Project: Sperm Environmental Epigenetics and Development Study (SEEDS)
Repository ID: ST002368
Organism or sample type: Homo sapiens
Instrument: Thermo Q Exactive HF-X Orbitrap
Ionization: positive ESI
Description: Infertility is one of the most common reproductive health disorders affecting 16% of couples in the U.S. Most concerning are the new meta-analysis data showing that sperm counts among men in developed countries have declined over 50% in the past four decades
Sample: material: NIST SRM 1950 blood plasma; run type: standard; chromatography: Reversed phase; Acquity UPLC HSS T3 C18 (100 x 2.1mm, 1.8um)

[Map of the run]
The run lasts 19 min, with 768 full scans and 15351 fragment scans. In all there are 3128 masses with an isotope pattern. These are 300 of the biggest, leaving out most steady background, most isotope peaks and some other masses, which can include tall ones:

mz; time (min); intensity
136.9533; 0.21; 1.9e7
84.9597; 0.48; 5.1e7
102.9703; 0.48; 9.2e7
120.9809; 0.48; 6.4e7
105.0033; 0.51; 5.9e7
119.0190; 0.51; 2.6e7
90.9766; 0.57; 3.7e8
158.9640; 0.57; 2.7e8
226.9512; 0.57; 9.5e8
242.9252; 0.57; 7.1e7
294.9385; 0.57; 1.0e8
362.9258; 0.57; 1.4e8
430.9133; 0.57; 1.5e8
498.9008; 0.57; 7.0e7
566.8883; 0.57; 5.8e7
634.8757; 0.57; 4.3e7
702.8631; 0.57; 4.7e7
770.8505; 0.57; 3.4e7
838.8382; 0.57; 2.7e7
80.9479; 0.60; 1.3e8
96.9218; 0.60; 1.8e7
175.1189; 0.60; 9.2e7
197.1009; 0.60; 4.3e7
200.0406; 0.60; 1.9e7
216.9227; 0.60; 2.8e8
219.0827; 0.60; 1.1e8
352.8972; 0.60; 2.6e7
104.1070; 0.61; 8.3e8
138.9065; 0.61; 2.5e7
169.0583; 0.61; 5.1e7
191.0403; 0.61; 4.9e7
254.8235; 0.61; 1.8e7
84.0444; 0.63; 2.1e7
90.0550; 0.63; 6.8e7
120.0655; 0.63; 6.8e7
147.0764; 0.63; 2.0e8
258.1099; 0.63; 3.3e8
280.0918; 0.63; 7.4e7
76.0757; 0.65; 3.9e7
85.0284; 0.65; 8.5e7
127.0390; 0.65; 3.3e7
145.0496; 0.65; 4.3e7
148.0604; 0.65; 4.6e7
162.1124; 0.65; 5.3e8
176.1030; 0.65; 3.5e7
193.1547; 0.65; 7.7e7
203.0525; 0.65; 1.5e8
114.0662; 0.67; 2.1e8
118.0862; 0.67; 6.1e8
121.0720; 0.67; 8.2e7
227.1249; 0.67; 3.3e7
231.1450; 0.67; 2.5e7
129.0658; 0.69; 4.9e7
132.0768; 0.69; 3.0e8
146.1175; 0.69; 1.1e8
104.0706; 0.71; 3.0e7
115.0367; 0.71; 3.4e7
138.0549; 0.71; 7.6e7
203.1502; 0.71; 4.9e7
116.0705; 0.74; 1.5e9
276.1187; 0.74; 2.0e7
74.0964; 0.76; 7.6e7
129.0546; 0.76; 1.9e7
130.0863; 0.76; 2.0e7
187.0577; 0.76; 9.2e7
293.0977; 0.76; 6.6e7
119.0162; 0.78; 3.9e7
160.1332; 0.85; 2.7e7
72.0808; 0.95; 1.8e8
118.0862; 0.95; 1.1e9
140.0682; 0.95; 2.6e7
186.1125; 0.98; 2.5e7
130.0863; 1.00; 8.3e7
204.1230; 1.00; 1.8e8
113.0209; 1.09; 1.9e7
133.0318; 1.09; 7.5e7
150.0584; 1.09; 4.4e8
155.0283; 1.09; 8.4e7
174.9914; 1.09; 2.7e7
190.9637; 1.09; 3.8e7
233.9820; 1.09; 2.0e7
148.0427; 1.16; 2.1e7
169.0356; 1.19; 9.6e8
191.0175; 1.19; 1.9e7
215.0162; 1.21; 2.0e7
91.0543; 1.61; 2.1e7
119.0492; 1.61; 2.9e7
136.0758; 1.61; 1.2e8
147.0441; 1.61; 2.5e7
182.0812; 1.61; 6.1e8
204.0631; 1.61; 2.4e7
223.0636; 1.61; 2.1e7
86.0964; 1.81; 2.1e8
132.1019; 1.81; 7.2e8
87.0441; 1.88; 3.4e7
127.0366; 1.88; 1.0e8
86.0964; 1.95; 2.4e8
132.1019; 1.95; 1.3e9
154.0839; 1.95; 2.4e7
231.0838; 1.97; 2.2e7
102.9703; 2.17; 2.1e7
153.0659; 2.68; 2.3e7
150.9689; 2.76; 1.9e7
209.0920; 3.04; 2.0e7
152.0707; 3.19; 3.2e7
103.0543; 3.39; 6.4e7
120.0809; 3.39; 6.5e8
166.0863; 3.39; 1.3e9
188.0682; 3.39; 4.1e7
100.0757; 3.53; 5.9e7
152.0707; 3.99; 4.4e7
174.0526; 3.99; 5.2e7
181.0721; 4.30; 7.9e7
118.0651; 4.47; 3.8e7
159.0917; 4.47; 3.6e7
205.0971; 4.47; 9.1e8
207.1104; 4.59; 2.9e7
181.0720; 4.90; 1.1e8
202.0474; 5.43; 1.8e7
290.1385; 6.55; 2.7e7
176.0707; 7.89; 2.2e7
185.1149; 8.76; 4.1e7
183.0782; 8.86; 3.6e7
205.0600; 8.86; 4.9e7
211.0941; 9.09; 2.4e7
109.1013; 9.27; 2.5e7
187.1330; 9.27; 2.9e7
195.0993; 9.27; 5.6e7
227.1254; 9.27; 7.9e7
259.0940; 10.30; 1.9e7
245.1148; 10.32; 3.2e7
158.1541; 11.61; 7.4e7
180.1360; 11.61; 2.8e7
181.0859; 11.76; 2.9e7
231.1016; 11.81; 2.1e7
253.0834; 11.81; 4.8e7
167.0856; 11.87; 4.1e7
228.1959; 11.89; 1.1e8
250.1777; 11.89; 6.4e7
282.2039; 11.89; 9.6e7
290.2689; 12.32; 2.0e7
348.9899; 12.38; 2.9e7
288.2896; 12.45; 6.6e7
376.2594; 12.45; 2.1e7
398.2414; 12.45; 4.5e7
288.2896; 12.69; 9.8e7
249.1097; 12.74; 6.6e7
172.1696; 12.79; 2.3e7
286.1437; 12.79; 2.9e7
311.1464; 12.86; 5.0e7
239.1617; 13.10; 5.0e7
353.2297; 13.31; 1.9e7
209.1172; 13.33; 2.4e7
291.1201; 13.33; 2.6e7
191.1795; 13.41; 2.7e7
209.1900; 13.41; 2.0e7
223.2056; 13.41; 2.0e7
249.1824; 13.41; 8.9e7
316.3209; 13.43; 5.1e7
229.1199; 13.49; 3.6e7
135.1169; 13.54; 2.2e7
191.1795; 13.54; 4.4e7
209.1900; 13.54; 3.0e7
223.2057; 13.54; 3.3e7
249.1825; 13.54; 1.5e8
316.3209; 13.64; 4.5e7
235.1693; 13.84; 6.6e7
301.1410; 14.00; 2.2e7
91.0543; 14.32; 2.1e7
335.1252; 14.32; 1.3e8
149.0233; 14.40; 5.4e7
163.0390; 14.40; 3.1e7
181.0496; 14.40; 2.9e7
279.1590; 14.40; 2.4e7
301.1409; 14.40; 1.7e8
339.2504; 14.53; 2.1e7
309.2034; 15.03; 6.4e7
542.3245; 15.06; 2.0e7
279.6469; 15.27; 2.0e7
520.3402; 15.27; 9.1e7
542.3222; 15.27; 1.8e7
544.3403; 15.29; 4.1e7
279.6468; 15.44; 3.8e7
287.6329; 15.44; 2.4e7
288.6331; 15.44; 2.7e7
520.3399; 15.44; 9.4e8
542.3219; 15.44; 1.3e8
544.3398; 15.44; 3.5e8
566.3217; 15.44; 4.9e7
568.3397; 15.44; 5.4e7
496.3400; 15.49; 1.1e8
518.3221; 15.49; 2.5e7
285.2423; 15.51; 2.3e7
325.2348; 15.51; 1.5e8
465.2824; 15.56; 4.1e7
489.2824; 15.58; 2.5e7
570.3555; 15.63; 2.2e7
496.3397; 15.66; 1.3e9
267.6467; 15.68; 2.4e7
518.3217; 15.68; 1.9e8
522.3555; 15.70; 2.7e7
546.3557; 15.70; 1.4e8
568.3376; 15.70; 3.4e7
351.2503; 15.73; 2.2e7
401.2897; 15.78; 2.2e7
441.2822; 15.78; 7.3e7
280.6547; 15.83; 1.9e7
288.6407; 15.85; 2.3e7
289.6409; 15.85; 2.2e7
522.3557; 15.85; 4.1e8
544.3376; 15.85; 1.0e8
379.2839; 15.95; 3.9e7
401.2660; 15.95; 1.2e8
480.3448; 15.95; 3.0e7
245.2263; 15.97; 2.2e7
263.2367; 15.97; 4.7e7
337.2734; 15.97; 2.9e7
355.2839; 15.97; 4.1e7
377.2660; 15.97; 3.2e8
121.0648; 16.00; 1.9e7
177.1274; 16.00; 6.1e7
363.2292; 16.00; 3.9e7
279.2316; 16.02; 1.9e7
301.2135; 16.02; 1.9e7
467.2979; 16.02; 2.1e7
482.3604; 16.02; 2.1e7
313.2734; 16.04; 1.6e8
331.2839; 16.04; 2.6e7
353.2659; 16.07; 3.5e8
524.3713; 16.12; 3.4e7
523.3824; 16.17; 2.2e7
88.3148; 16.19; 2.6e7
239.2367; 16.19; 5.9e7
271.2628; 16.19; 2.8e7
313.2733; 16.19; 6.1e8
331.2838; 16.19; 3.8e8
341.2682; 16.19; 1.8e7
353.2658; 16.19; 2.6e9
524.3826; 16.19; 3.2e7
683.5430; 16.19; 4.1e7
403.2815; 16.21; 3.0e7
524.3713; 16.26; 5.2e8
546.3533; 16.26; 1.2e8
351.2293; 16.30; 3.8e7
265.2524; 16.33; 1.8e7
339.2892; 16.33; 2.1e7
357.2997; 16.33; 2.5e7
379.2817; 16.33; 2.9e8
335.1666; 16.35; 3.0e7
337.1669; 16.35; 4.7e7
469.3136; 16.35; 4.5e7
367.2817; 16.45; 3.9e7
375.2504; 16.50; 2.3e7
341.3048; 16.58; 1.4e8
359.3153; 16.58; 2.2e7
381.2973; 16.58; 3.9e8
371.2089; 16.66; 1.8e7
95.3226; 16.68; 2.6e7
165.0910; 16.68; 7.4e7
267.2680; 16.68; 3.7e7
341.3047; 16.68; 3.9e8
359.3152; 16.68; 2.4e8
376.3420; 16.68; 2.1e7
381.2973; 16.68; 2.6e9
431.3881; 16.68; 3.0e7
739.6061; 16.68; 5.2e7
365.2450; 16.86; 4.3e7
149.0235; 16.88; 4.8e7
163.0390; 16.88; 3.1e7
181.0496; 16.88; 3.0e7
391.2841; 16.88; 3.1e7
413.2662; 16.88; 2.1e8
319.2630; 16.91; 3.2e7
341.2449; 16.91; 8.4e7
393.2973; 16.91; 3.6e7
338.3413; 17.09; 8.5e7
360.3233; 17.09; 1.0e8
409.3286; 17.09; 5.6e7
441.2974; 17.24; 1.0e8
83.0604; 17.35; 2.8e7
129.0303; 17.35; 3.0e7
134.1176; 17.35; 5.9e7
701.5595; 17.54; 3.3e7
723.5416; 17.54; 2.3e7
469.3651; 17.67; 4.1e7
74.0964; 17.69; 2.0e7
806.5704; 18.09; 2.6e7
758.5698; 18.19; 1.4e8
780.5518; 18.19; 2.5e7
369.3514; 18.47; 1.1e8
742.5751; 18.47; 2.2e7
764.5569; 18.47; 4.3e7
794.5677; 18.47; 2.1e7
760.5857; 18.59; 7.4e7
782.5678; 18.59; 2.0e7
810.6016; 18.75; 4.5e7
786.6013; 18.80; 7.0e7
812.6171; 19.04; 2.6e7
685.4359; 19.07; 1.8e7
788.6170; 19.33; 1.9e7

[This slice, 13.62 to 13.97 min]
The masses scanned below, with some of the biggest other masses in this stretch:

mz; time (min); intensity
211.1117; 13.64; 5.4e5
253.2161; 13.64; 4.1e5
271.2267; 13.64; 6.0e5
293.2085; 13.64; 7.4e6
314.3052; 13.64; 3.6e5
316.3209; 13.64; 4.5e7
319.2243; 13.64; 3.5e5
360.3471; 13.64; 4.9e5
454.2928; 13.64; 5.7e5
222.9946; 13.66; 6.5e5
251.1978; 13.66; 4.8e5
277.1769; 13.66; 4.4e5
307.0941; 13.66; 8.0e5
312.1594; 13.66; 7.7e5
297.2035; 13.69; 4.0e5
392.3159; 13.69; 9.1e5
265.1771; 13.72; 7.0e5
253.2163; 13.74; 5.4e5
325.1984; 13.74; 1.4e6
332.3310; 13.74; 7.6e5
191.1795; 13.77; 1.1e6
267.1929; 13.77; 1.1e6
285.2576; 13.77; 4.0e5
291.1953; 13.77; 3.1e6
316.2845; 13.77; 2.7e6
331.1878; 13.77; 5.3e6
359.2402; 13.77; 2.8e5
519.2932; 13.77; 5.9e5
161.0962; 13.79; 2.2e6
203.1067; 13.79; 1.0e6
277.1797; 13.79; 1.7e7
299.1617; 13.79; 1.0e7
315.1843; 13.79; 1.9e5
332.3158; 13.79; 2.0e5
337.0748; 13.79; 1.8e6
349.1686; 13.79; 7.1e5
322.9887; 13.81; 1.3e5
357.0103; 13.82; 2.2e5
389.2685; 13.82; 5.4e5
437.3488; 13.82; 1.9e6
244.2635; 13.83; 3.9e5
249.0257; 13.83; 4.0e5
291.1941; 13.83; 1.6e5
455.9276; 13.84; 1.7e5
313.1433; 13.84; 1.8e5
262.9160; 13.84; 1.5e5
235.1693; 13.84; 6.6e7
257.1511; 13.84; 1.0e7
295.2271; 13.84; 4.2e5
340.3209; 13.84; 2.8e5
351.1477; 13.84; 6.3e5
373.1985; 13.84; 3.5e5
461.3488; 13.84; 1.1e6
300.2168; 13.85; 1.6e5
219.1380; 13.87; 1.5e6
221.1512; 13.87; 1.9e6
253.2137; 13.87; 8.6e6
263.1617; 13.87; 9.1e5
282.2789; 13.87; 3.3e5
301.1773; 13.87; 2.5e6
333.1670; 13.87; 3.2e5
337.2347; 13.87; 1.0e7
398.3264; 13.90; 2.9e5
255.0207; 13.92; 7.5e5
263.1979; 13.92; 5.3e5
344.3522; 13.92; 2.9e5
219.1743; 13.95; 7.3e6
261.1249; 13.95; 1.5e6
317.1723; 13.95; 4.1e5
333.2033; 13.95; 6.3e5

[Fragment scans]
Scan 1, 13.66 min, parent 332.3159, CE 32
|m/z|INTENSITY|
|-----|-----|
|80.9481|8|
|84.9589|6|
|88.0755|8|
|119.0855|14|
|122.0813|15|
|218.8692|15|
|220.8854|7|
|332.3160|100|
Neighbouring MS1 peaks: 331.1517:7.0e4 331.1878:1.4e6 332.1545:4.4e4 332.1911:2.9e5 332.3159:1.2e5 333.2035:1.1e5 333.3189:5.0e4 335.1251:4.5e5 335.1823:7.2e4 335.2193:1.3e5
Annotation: Composition C19H42NO3+; not identified further. Confidence 0.95. Class: Organonitrogen compounds. This scan alone may not settle the call. The spectrum may be mixed.
Fragment ions: 88.0755: C4H10NO+; 119.0855: C9H11+; 122.0813: C4H12NO3+; 332.3160: precursor
Ranked candidates for C19H42NO3 [M]+: CCCCCCCCCCCCCCC[N+](O)(CCO)CCO (in silico) 13%; something else 87%

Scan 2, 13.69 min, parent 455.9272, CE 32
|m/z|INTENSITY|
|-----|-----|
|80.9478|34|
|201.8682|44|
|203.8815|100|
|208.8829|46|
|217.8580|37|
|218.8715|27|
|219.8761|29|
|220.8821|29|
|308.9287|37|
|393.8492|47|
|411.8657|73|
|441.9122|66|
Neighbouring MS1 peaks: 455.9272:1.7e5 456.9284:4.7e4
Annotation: Reads as inorganic or metal-containing ion. Confidence 0.80.

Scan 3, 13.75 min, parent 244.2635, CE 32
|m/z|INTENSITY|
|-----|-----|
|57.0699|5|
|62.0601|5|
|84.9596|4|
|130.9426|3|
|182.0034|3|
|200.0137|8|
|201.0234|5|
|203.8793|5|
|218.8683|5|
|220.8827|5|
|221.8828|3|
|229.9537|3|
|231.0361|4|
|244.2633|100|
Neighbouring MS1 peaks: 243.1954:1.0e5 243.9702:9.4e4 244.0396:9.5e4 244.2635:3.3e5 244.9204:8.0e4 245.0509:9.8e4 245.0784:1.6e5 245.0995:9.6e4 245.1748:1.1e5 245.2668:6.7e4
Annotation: C15H34NO+; most likely C15H33NO as [M+H]+. No structure assigned. The spectrum may be mixed.

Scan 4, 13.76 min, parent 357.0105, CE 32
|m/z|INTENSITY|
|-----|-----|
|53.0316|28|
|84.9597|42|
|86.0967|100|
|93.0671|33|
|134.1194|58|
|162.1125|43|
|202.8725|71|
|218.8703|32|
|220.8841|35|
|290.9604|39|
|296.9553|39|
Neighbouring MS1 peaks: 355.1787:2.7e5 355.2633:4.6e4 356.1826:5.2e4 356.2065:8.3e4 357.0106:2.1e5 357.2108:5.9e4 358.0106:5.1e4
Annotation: Reads as inorganic or metal-containing ion. Confidence 0.80.

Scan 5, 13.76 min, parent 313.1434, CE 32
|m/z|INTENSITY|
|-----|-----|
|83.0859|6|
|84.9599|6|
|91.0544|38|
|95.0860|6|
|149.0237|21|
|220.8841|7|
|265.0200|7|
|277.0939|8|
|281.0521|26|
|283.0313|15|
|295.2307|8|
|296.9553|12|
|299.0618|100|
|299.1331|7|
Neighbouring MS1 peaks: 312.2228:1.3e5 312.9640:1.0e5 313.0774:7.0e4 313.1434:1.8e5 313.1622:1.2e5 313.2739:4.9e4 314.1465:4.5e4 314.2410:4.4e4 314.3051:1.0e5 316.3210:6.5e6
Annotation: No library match. No formula scored well. Low-mass fragments fit 95.0860 C7H11+, 91.0544 C7H7+, 83.0859 C6H11+. Often a marker: 91.0544 (benzyl or tropylium); isomers are possible. The spectrum may be mixed.

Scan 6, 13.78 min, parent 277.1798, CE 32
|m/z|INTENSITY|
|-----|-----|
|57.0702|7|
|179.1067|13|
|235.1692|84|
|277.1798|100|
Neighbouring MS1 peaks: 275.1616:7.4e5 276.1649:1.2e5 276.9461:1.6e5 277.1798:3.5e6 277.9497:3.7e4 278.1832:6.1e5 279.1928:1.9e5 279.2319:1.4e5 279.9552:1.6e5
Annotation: Composition C17H25O3+; not identified further. Confidence 0.99.
Fragment ions: 57.0702: C4H9+; 179.1067: C11H15O2+ loss of C6H10O; 235.1692: C15H23O2+ loss of C2H2O; 277.1798: precursor

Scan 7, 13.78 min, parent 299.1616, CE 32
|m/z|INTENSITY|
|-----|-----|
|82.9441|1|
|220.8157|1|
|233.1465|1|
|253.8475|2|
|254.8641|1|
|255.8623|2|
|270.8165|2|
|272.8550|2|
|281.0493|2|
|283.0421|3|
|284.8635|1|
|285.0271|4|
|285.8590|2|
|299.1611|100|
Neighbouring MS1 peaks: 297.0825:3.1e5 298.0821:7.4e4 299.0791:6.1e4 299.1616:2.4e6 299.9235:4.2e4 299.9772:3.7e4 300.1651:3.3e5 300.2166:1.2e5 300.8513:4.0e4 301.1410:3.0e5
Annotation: Composition C17H24NaO3+; not identified further. This scan alone may not settle the call.

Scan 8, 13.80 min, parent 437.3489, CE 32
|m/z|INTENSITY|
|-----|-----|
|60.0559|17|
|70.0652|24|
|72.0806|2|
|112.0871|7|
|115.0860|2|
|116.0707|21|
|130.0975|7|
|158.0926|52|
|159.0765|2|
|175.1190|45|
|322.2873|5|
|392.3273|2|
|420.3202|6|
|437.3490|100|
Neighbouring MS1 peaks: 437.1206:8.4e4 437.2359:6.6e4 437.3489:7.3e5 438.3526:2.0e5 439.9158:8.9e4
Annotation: C24H45N4O3+; most likely C24H44N4O3 as [M+H]+. No structure assigned. Confidence 0.97. Class: Carboxylic acids and derivatives.
Fragment ions: 70.0652: C4H8N+; 112.0871: C5H10N3+; 116.0707: C5H10NO2+; 130.0975: C5H12N3O+; 158.0926: C6H12N3O2+; 175.1190: C6H15N4O2+; 437.3490: precursor

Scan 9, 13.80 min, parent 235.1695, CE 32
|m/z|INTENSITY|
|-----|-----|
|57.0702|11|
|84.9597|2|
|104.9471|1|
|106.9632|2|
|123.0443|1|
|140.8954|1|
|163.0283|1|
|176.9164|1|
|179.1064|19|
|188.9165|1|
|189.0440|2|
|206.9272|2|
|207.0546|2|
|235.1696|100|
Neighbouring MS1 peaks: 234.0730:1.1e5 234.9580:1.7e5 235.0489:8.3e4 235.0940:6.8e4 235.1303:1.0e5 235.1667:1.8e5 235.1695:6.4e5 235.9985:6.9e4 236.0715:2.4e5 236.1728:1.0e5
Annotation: C15H23O2+; most likely C15H22O2 as [M+H]+. No structure assigned. This scan alone may not settle the call. Confidence 0.73. The spectrum may be mixed.
Fragment ions: 57.0702: C4H9+; 123.0443: C7H7O2+; 179.1064: C11H15O2+ loss of C4H8; 235.1696: precursor

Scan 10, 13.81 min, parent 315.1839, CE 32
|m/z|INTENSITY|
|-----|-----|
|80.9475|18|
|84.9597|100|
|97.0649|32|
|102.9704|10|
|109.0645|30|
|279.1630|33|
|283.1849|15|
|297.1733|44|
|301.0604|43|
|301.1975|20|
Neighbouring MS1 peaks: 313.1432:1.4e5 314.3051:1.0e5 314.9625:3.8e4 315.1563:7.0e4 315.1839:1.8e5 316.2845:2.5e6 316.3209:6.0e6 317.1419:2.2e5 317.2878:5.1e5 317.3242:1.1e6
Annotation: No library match. No formula scored well. Precursor loses H2O to 297.1733, 2 H2O to 279.1630. Low-mass fragments fit 109.0645 C7H9O+, 97.0649 C6H9O+.

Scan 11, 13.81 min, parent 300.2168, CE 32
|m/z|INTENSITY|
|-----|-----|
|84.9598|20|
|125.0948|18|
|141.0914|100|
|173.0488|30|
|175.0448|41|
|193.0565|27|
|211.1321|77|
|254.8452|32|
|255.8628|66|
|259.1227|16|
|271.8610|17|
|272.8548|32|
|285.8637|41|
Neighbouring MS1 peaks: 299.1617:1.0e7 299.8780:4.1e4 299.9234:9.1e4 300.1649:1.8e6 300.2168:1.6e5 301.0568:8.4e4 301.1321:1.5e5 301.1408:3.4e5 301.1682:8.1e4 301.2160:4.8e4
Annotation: C16H30NO4+; most likely C16H26O4 as [M+NH4]+. No structure assigned. The spectrum may be mixed.

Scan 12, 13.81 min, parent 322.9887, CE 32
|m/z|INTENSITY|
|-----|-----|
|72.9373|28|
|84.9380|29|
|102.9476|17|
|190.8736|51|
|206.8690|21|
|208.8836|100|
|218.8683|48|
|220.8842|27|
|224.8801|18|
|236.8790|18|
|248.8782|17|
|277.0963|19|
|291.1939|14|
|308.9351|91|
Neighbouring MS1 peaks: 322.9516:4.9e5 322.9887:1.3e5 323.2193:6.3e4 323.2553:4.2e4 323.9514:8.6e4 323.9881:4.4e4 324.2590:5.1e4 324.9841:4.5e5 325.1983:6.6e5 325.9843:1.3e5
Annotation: Reads as inorganic or metal-containing ion. Confidence 0.80. The spectrum may be mixed.

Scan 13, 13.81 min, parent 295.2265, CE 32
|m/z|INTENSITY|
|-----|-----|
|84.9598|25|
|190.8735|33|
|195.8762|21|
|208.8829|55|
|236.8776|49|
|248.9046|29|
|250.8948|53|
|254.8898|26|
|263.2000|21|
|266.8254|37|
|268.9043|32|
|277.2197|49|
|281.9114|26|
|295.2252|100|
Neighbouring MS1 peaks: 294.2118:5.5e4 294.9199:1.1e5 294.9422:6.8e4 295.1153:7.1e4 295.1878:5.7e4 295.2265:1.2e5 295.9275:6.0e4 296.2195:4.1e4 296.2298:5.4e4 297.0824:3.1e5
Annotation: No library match. No formula scored well. Precursor loses CH4O to 263.2000. The spectrum may be mixed.

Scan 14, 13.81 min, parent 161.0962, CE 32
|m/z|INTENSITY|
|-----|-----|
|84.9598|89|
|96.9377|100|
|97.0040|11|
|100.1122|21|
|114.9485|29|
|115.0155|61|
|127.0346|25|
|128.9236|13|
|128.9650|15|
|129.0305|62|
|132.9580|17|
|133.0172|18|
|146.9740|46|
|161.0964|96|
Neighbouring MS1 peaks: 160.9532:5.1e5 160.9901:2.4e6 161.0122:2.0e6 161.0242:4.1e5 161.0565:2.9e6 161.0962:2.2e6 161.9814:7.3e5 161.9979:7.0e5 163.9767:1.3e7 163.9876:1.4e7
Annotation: Best ion formula, uncertain: C11H13O+. May be an in-source fragment. Much of the strong signal is not assigned to this ion. The spectrum may be mixed.

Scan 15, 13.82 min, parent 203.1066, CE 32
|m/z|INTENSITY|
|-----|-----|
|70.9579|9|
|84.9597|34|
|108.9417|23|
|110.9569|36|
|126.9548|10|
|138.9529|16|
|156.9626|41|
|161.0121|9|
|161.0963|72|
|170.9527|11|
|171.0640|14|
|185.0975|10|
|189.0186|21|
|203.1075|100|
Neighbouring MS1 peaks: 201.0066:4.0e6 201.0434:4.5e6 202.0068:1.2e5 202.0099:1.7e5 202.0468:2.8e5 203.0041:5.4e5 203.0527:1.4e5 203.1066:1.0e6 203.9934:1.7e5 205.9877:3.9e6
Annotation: Best ion formula, uncertain: C13H15O2+.

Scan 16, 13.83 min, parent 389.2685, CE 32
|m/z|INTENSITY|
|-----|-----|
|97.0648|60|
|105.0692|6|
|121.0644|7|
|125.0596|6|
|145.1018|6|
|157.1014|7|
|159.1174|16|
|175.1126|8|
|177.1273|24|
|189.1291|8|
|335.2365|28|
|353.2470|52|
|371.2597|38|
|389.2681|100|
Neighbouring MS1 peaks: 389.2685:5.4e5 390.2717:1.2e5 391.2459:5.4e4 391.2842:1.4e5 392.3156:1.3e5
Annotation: Composition C24H37O4+; not identified further. Confidence 1.00. Class: Steroids and steroid derivatives.
Fragment ions: 97.0648: C6H9O+; 105.0692: C8H9+; 121.0644: C8H9O+; 125.0596: C7H9O2+; 145.1018: C11H13+; 157.1014: C12H13+; 159.1174: C12H15+; 175.1126: C12H15O+; 177.1273: C12H17O+; 335.2365: C24H31O+ loss of 3 H2O; 353.2470: C24H33O2+ loss of 2 H2O; 389.2681: precursor

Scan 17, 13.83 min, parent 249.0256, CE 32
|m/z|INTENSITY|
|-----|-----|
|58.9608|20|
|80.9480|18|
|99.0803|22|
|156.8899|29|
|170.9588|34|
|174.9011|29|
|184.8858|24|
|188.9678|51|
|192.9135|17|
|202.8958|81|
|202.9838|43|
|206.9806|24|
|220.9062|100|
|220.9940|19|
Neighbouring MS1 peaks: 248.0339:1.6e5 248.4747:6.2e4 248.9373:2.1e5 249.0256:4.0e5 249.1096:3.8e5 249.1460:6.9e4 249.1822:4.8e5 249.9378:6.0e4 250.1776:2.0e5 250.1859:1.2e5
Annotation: Reads as inorganic or metal-containing ion. Confidence 0.80. The spectrum may be mixed.

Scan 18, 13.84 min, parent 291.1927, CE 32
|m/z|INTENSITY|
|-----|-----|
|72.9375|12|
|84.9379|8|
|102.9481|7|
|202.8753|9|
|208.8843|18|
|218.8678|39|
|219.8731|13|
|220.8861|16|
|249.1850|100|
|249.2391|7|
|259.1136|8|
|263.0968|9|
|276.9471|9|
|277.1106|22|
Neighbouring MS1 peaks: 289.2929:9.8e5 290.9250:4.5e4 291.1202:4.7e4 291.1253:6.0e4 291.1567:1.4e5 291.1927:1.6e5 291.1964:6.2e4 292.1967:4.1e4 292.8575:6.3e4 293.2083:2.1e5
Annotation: Reads as inorganic or metal-containing ion. This scan alone may not settle the call. Confidence 0.78. The spectrum may be mixed.

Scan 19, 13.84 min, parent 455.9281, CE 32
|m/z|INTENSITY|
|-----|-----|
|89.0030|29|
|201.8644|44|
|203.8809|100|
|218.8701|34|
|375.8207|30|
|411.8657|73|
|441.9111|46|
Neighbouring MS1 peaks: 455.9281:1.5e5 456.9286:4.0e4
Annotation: Reads as inorganic or metal-containing ion. Confidence 0.80.

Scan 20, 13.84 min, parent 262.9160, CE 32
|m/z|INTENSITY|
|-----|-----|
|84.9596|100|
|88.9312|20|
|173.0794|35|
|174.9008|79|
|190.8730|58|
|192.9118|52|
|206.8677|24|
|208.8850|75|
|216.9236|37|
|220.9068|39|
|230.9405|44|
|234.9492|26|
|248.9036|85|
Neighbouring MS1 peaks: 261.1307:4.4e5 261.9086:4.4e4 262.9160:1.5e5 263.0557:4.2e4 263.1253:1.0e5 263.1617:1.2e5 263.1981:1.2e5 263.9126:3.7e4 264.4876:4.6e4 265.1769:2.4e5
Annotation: Reads as inorganic or metal-containing ion. Confidence 0.80. The spectrum may be mixed.

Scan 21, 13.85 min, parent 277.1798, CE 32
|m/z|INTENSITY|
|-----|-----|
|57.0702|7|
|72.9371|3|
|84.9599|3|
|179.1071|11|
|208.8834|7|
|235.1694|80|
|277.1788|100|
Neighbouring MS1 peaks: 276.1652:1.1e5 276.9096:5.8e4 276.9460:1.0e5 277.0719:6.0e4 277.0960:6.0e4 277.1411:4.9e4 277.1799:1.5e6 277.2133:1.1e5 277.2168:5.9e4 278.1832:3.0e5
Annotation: Best ion formula, uncertain: C17H25O3+. This scan alone may not settle the call. Confidence 0.81.
Fragment ions: 57.0702: C4H9+; 179.1071: C11H15O2+ loss of C6H10O; 235.1694: C15H23O2+ loss of C2H2O; 277.1788: precursor

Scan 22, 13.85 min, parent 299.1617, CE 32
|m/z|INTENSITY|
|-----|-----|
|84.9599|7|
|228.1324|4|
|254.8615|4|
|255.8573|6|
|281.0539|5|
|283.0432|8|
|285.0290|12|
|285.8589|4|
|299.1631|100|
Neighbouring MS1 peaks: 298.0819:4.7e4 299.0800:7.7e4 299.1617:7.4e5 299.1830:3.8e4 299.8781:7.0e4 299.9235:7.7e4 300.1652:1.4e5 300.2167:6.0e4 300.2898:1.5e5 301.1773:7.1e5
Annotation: Composition C17H24NaO3+; not identified further. This scan alone may not settle the call.

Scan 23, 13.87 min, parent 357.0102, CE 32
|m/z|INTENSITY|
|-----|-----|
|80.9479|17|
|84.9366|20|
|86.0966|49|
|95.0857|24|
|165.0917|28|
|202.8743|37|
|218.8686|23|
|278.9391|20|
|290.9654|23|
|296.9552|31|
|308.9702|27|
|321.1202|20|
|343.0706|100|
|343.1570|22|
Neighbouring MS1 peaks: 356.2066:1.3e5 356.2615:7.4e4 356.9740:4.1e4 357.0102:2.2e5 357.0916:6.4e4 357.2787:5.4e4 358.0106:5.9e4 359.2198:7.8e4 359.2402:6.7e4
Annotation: Reads as inorganic or metal-containing ion. This scan alone may not settle the call. Confidence 0.78. The spectrum may be mixed.

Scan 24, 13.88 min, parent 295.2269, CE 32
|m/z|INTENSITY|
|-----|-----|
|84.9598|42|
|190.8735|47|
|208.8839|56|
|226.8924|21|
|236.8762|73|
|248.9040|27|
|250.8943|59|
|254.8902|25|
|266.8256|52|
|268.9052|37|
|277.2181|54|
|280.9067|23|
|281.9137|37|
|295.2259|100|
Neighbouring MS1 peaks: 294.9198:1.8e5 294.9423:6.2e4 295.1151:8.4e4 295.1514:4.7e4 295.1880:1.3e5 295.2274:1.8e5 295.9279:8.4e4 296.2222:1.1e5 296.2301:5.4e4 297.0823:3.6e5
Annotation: Best ion formula, uncertain: C18H31O3+. Much of the strong signal is not assigned to this ion. The spectrum may be mixed.

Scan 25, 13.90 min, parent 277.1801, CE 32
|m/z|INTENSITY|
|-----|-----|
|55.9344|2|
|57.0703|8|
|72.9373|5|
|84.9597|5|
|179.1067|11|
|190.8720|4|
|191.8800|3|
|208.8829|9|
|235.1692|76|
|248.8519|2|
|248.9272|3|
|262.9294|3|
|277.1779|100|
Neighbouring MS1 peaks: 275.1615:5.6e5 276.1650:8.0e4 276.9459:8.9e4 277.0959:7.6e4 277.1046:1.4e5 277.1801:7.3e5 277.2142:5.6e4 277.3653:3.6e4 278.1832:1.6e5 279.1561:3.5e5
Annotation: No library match. Ranked ion formulas (unconfirmed): C17H25O3+, score 0.51. Under C17H25O3+: peaks explained: 235.1692 C15H23O2+, 179.1067 C11H15O2+, 57.0703 C4H9+. Precursor loses C2H2O to 235.1692.

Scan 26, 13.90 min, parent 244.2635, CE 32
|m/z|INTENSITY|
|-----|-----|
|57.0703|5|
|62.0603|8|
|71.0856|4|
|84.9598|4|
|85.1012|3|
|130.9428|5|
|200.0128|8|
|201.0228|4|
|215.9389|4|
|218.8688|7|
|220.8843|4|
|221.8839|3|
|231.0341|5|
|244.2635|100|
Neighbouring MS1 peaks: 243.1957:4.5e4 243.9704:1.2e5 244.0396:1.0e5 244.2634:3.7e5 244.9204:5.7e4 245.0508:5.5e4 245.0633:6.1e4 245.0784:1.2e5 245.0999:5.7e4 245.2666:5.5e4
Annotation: C15H34NO+; most likely C15H33NO as [M+H]+. No structure assigned.

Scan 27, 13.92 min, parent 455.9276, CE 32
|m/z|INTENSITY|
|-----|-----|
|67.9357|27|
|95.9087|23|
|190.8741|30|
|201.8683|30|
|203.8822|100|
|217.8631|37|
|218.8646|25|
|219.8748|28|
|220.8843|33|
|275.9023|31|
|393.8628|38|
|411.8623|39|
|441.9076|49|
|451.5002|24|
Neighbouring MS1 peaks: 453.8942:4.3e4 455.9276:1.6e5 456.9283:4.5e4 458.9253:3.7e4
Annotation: Reads as inorganic or metal-containing ion. Confidence 0.65.

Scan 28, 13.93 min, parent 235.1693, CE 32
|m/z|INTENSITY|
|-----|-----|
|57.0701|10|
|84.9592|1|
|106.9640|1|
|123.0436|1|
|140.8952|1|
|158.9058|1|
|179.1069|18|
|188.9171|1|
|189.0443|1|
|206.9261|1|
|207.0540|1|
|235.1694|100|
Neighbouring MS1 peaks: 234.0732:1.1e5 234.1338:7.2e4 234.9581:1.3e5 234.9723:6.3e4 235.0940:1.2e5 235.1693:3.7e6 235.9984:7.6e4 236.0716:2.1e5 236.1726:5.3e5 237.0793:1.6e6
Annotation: [M+H]+ of C15H22O2, probably 3,5-Ditert-butyl-4-hydroxybenzaldehyde, CC(C)(C)c1cc(C=O)cc(C(C)(C)C)c1O. Confidence 0.87.
Fragment ions: 57.0701: C4H9+; 123.0436: C7H7O2+; 179.1069: C11H15O2+ loss of C4H8; 235.1694: precursor
Ranked candidates for C15H22O2 [M+H]+: 3,5-Ditert-butyl-4-hydroxybenzaldehyde, CC(C)(C)c1cc(C=O)cc(C(C)(C)C)c1O 87%; 3,5-Di-tert-butylsalicylaldehyde, CC(C)(C)c1cc(C=O)c(O)c(C(C)(C)C)c1 6%; something else 7%

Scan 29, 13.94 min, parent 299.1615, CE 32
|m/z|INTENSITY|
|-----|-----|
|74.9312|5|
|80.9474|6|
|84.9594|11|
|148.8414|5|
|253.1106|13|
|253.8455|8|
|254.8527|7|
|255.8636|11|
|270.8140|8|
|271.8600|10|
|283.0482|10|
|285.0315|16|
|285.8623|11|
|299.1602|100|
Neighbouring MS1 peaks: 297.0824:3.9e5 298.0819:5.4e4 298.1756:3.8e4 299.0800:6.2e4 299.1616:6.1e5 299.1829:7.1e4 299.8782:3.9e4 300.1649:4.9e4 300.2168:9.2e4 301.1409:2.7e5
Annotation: Composition C17H24NaO3+; not identified further. This scan alone may not settle the call.

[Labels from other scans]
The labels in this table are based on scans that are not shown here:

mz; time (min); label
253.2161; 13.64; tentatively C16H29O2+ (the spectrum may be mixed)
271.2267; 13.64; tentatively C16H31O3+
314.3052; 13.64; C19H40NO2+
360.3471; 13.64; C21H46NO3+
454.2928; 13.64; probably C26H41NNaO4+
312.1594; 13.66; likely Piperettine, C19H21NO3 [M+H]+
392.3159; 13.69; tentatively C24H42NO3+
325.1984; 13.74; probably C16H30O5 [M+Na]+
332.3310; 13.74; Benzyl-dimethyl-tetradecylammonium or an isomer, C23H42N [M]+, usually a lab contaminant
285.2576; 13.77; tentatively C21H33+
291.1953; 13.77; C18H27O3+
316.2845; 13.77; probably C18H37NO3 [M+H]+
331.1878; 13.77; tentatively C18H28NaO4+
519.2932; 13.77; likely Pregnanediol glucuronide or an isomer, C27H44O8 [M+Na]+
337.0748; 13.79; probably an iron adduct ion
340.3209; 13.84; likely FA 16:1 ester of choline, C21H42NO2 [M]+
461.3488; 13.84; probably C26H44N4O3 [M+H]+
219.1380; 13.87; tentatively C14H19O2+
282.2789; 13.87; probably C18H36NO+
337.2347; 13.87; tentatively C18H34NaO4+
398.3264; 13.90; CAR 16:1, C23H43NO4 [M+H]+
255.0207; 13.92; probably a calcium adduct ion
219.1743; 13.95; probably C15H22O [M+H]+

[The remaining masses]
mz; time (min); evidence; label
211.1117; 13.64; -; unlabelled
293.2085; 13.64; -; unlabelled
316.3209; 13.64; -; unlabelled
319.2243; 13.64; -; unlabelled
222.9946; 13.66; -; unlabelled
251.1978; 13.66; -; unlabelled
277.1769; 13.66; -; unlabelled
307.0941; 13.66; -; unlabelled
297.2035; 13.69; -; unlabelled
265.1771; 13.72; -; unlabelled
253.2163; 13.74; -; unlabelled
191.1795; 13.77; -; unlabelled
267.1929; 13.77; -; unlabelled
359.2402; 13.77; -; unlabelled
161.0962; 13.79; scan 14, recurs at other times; tentatively C11H13O+ (the spectrum may be mixed) (perhaps background, or a peak's tail)
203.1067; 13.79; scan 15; tentatively C13H15O2+
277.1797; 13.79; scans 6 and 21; C17H25O3+
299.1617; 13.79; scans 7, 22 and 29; probably C17H24NaO3+
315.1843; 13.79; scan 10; unlabelled
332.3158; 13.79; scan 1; probably C19H42NO3+ (the spectrum may be mixed)
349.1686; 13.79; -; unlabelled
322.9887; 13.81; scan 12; probably an inorganic or metal-containing ion
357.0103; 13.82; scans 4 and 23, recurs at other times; probably an inorganic or metal-containing ion (perhaps background, or a peak's tail)
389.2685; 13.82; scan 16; C24H37O4+
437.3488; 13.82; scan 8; probably C24H44N4O3 [M+H]+
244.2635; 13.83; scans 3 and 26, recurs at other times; probably C15H33NO [M+H]+ (the spectrum may be mixed) (perhaps background, or a peak's tail)
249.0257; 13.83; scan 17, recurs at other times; probably an inorganic or metal-containing ion (perhaps background, or a peak's tail)
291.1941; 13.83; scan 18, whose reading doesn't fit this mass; unlabelled
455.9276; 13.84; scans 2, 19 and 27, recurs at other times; probably an inorganic or metal-containing ion (perhaps background, or a peak's tail)
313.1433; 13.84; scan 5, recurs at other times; unlabelled (perhaps background, or a peak's tail)
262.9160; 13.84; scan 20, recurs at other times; probably an inorganic or metal-containing ion (perhaps background, or a peak's tail)
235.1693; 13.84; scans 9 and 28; likely 3,5-Ditert-butyl-4-hydroxybenzaldehyde, C15H22O2 [M+H]+, usually a lab contaminant
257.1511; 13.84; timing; probably [M+Na]+ of the molecule that gives 235.1693 (likely 3,5-Ditert-butyl-4-hydroxybenzaldehyde), usually a lab contaminant
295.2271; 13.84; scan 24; tentatively C18H31O3+ (the spectrum may be mixed)
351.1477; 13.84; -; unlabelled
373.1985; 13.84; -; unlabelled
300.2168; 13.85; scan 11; probably C16H26O4 [M+NH4]+ (the spectrum may be mixed)
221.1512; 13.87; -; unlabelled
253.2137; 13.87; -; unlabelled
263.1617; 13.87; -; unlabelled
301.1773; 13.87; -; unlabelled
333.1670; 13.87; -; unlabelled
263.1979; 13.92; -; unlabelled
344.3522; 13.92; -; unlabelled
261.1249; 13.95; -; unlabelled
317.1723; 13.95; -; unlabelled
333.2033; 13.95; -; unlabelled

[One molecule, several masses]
- At 13.84 min, 2 masses probably come from one molecule, likely 3,5-Ditert-butyl-4-hydroxybenzaldehyde (C15H22O2), usually a lab contaminant: 235.1693 [M+H]+ and 257.1511 [M+Na]+.